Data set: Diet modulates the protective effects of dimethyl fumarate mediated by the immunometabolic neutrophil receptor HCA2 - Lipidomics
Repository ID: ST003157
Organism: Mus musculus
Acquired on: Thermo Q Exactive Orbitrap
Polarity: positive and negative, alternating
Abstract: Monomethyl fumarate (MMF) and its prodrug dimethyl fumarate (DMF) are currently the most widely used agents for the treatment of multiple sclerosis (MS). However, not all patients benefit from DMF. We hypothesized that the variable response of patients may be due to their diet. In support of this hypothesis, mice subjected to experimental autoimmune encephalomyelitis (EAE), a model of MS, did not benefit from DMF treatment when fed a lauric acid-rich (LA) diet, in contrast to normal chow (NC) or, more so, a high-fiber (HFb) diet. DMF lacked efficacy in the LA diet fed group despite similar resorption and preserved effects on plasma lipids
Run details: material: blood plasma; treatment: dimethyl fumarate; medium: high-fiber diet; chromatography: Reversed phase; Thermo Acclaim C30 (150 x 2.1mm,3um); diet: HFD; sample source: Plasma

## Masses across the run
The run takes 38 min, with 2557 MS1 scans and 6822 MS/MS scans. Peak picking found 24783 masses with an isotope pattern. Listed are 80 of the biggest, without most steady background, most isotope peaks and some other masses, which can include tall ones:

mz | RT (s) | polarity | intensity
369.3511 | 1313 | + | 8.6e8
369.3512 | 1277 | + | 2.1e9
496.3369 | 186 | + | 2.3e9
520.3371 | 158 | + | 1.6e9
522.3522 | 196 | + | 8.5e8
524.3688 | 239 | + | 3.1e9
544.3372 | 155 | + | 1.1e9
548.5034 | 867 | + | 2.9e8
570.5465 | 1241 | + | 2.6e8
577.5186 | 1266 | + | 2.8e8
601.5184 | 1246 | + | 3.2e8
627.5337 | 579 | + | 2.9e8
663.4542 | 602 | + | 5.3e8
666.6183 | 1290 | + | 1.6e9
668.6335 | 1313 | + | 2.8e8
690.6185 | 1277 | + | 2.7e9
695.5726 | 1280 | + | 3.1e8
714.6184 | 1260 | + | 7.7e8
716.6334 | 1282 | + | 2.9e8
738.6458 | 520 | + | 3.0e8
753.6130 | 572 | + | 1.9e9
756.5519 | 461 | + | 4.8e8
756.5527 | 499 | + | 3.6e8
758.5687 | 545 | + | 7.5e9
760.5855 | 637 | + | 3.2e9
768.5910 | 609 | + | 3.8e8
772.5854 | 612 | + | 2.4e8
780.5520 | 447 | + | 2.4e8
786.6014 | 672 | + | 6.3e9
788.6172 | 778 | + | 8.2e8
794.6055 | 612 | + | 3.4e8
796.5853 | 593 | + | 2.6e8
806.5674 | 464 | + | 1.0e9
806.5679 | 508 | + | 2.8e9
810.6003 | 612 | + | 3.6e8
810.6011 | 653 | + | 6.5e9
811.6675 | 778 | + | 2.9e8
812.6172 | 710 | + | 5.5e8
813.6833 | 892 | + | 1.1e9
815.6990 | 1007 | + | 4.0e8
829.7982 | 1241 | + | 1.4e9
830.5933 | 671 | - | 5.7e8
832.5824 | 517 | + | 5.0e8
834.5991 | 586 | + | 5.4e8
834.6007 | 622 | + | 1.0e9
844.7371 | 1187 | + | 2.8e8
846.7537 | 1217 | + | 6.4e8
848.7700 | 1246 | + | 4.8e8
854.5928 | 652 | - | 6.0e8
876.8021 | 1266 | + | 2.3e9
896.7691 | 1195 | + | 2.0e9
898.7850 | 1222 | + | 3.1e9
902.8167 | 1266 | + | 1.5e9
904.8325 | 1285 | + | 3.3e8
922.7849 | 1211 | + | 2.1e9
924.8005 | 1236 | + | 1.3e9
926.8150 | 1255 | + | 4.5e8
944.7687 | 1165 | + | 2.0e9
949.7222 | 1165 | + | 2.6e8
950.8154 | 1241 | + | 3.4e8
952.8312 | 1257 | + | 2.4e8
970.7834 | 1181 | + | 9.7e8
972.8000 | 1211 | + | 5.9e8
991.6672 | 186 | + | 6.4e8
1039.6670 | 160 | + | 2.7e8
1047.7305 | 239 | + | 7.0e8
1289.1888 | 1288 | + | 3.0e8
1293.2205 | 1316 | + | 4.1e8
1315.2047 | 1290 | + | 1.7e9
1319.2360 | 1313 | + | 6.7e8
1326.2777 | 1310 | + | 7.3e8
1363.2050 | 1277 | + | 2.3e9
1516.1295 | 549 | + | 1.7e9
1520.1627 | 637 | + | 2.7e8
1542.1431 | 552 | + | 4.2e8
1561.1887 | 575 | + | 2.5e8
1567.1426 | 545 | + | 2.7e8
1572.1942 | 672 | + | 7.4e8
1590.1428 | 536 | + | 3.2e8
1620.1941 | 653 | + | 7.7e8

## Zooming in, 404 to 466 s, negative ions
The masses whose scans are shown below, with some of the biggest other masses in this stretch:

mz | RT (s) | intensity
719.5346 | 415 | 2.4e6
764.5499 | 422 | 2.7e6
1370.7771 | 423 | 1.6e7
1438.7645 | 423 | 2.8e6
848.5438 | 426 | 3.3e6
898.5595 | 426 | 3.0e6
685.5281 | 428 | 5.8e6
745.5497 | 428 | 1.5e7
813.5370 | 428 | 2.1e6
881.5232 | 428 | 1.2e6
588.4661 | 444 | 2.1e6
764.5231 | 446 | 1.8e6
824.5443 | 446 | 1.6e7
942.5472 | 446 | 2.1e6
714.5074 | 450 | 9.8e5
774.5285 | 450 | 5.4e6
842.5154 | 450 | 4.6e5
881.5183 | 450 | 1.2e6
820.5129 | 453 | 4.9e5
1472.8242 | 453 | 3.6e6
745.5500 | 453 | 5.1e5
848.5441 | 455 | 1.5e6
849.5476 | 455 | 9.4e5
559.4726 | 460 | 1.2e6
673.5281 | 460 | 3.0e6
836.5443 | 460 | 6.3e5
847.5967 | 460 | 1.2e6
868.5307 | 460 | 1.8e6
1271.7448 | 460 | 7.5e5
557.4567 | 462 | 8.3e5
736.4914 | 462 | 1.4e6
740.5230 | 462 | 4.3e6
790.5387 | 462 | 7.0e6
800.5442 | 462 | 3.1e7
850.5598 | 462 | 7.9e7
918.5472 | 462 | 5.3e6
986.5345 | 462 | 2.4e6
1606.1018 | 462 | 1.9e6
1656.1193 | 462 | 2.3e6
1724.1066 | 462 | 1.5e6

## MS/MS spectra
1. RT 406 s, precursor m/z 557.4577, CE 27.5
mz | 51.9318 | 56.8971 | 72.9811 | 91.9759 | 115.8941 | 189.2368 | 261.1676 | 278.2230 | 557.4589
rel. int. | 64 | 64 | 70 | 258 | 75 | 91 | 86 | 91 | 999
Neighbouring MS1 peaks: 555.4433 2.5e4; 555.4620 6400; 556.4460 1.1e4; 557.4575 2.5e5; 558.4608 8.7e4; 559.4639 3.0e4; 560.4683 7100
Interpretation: Composition C36H61O4-; not identified further. This scan alone may not settle the call.

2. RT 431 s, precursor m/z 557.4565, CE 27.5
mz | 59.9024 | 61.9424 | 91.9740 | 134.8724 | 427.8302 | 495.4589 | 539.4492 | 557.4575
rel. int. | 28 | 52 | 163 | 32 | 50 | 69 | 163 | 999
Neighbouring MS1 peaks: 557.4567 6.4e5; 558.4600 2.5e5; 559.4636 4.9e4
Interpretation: Likely formula C36H62O4 ([M-H]-, ion C36H61O4-).

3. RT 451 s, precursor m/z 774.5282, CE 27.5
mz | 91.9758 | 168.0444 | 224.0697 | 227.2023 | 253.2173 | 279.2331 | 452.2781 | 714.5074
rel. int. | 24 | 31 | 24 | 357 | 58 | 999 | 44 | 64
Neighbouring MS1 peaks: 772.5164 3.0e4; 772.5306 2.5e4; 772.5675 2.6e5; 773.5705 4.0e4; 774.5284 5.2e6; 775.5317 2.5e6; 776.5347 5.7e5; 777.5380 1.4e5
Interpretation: Level 3: PC 14:0_18:2 | C40H76NO8P | [M+HCOO]-.
Fragment ions: 227.2023 C14H27O2-; 253.2173 C16H29O2-; 279.2331 C18H31O2-; 452.2781 C21H43NO7P-; 714.5074 C39H73NO8P-

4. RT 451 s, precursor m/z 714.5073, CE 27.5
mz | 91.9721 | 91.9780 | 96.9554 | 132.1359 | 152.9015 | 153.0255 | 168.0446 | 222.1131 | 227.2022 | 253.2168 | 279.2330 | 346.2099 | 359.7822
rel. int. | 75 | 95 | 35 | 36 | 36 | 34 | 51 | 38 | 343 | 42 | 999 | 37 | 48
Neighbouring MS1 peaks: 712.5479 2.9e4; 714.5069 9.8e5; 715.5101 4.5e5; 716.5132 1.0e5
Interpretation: Likely formula C39H74NO8P ([M-H]-, ion C39H73NO8P-). Class: Glycerophospholipids.
Possible structures for C39H74NO8P [M-H]- (probability): CCCCCC=CCC=CCCCCCCCC(=O)OC(COC(=O)CCCCCCCCCCCCC)COP(=O)(O)OCCN(C)C (26%); CCCCCC=CCC=CCCCCCCCC(=O)OCC(COP(=O)(O)OCCN(C)C)OC(=O)CCCCCCCCCCCCC (22%); not listed (52%)
Fragment ions: 168.0446 C4H11NO4P-; 227.2022 C14H27O2-; 253.2168 C16H29O2-; 279.2330 C18H31O2-

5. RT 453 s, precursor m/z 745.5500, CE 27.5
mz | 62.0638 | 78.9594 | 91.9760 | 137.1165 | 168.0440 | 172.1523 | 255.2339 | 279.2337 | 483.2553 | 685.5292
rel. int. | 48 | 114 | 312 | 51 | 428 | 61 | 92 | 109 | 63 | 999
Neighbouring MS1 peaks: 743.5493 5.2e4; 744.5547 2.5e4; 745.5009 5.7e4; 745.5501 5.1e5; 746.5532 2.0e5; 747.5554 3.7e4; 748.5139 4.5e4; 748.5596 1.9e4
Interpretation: sphingomyelin; SM 34:2;O2; C39H77N2O6P; [M+HCOO]-.
Fragment ions: 78.9594 O3P-; 168.0440 C4H11NO4P-; 255.2339 C16H31O2-; 279.2337 C18H31O2-; 685.5292 C38H74N2O6P-

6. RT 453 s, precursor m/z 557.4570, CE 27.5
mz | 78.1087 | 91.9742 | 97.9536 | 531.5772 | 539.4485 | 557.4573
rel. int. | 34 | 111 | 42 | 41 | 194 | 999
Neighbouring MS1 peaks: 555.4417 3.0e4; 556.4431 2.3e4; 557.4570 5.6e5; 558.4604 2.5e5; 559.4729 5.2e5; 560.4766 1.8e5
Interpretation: Best ion formula, uncertain: C36H61O4-.

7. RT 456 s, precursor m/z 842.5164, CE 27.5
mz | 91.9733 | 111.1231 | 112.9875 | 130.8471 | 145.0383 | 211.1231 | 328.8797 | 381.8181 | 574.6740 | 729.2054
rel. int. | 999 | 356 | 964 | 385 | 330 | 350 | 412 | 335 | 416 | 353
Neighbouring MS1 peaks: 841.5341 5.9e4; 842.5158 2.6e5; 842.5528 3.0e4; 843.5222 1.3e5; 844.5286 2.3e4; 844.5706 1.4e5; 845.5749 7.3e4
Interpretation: Appears at about the same time as scan 3, and together they fit one molecule, C40H76NO8P, as [M+HCOO]- there and [M+HCOO+HCOONa]- here. Without that clue: Best ion formula, uncertain: C44H77NO12P-. Another ion of the same compound would help confirm this. Much of the strong signal is not assigned to this ion.

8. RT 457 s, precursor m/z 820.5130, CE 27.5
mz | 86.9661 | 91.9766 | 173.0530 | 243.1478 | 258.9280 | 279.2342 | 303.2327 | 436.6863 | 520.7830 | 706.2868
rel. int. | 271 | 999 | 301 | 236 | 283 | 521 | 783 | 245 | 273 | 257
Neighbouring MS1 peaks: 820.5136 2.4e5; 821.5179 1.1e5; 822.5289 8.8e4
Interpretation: A weak lead: PE 40:7;O2, C45H76NO10P, [M-H]-.
Fragment ions: 279.2342 C18H31O2-; 303.2327 C20H31O2-

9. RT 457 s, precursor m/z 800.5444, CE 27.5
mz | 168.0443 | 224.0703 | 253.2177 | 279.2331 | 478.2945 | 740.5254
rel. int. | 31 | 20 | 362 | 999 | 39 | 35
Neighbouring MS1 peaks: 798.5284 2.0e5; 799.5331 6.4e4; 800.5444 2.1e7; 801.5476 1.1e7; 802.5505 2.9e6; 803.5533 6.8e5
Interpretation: [M+HCOO]- of PC 16:1_18:2, C42H78NO8P (rule-based lipid annotation). Double-bond positions are not determined.
Fragment ions: 253.2177 C16H29O2-; 279.2331 C18H31O2-

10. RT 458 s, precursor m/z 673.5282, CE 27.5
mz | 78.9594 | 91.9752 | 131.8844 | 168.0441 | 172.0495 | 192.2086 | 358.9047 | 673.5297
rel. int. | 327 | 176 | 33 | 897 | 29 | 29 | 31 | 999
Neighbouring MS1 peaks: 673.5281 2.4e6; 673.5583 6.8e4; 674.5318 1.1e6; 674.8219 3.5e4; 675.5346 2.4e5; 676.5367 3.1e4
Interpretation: Likely formula C37H75N2O6P ([M-H]-, ion C37H74N2O6P-).
Fragment ions: 78.9594 O3P-; 168.0441 C4H11NO4P-; 673.5297 C37H74N2O6P- (precursor)

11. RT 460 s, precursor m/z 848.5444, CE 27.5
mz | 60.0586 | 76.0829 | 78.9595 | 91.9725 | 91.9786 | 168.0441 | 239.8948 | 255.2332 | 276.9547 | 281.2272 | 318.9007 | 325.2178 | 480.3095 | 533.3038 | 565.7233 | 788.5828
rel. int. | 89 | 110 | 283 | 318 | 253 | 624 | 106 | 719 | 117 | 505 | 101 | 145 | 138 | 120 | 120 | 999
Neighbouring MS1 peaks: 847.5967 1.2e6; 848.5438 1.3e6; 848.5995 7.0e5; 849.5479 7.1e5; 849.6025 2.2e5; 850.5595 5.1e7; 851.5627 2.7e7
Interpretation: Best ion formula, uncertain: C47H79NO10P-.
Fragment ions: 78.9595 O3P-; 168.0441 C4H11NO4P-; 255.2332 C16H31O2-; 480.3095 C23H47NO7P-; 533.3038 C30H46O6P-

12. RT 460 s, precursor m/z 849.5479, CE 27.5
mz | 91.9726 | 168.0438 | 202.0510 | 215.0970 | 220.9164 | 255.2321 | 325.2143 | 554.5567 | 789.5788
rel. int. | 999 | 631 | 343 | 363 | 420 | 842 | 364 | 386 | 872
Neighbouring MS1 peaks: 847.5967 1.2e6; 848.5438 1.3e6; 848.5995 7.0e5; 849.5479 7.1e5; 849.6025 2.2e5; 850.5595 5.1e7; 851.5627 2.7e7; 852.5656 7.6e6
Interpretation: Best ion formula, uncertain: C47H79NO10P-. Class: Glycerophospholipids. The selected precursor is its M+1 isotope peak.

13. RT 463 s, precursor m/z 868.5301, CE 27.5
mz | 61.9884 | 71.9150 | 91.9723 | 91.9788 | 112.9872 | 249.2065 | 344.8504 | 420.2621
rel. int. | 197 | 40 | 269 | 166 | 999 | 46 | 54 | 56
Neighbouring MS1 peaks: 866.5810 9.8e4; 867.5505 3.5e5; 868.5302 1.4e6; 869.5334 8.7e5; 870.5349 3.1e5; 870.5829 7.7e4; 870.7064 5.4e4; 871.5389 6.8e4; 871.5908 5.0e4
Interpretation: Appears at about the same time as scan 9, and together they fit one molecule, C42H78NO8P, as [M+HCOO]- there and [M+HCOO+HCOONa]- here. So this ion is probably C44H80NNaO12P-.
Fragment ions: 249.2065 C13H29O4-

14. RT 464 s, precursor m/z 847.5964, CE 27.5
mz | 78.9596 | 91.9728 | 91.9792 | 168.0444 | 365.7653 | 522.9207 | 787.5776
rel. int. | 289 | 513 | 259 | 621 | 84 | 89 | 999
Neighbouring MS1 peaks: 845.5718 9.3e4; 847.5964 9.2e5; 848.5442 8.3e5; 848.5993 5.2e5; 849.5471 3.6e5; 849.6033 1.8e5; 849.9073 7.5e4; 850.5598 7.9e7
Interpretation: Probably SM 42:7;O2, C47H83N2O6P, as [M+HCOO]-.
Fragment ions: 78.9596 O3P-; 168.0444 C4H11NO4P-; 787.5776 C46H80N2O6P-

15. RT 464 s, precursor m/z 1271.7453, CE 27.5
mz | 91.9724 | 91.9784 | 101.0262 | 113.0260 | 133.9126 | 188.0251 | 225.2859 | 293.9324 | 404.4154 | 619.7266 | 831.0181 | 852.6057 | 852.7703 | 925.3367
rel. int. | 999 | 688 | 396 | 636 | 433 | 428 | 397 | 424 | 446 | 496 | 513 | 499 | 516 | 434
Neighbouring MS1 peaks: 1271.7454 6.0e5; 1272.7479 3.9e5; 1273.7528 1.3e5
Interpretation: Best ion formula, uncertain: C61H111N2O25-. This scan alone may not settle the call. Much of the strong signal is not assigned to this ion.

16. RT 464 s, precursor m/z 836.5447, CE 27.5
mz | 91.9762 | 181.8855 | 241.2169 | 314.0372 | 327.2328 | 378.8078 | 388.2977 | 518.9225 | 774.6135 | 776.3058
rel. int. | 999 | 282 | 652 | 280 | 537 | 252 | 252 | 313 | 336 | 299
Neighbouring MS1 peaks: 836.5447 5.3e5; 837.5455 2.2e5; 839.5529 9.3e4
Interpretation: Elutes with scan 9, and the two masses fit one molecule, C42H78NO8P, as [M+HCOO]- there and [M-H+CH3COONa]- here. From this scan alone: Best ion formula, uncertain: C46H79NO10P-. Class: Glycerophospholipids.
Fragment ions: 241.2169 C15H29O2-; 388.2977 C21H43NO3P-

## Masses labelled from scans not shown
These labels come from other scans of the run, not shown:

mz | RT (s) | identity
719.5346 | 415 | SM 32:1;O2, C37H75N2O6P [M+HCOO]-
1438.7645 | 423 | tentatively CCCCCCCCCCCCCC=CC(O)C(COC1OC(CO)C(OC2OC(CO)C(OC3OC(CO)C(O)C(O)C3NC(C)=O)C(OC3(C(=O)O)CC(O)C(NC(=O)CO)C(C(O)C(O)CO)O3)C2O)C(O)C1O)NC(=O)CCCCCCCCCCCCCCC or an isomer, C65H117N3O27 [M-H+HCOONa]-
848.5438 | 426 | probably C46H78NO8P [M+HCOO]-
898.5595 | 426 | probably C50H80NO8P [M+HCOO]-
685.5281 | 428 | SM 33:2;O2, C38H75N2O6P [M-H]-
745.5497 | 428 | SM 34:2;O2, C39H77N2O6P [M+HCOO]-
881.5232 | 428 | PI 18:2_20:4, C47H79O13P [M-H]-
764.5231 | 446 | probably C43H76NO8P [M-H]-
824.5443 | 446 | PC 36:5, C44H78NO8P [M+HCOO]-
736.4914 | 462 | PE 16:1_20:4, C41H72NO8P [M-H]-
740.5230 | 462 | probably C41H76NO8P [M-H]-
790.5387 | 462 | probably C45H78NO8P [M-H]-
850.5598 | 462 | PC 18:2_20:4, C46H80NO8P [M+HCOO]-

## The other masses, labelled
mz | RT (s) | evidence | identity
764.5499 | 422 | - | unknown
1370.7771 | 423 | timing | probably [M-H]- of the molecule that gives 1438.7645 (C65H117N3O27)
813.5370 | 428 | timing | probably [M+HCOO+HCOONa]- of the molecule that gives 745.5497 (SM 34:2;O2)
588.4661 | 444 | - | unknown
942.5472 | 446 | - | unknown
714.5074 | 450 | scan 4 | probably C39H74NO8P [M-H]-
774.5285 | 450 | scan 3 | PC 14:0_18:2, C40H76NO8P [M+HCOO]-
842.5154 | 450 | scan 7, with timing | tentatively C44H77NO12P- (the spectrum may be mixed), though it may just be [M+HCOO+HCOONa]- of the molecule that gives 774.5285 (PC 14:0_18:2)
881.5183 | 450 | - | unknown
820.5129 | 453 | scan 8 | tentatively PE 40:7;O2, C45H76NO10P [M-H]-
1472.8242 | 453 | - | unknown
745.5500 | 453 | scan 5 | SM 34:2;O2, C39H77N2O6P [M+HCOO]-
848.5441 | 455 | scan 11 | tentatively C47H79NO10P-
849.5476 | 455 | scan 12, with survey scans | probably an isotope peak of 848.5441
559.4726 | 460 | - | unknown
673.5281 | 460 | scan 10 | probably C37H75N2O6P [M-H]-
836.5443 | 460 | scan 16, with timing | tentatively C46H79NO10P-, though it may just be [M-H+CH3COONa]- of the molecule that gives 800.5442 (PC 16:1_18:2)
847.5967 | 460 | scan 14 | likely SM 42:7;O2, C47H83N2O6P [M+HCOO]-
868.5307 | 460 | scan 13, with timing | probably [M+HCOO+HCOONa]- of the molecule that gives 800.5442 (PC 16:1_18:2)
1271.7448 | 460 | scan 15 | tentatively C61H111N2O25- (the spectrum may be mixed)
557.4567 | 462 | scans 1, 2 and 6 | probably C36H62O4 [M-H]-
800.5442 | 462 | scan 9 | PC 16:1_18:2, C42H78NO8P [M+HCOO]-
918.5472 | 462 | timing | probably [M+HCOO+HCOONa]- of the molecule that gives 850.5598 (PC 18:2_20:4)
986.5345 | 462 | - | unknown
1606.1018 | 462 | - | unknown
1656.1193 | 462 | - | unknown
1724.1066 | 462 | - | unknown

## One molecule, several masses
- At 423 s, 2 masses probably come from one molecule, tentatively CCCCCCCCCCCCCC=CC(O)C(COC1OC(CO)C(OC2OC(CO)C(OC3OC(CO)C(O)C(O)C3NC(C)=O)C(OC3(C(=O)O)CC(O)C(NC(=O)CO)C(C(O)C(O)CO)O3)C2O)C(O)C1O)NC(=O)CCCCCCCCCCCCCCC or an isomer (C65H117N3O27): 1438.7645 [M-H+HCOONa]- and 1370.7771 [M-H]-.
- At 428 s, 2 masses probably come from one molecule, SM 34:2;O2 (C39H77N2O6P): 745.5497 [M+HCOO]- and 813.5370 [M+HCOO+HCOONa]-.
- At 462 s, 2 masses probably come from one molecule, PC 16:1_18:2 (C42H78NO8P): 800.5442 [M+HCOO]- and 868.5307 [M+HCOO+HCOONa]-.
- At 462 s, 2 masses probably come from one molecule, PC 18:2_20:4 (C46H80NO8P): 850.5598 [M+HCOO]- and 918.5472 [M+HCOO+HCOONa]-.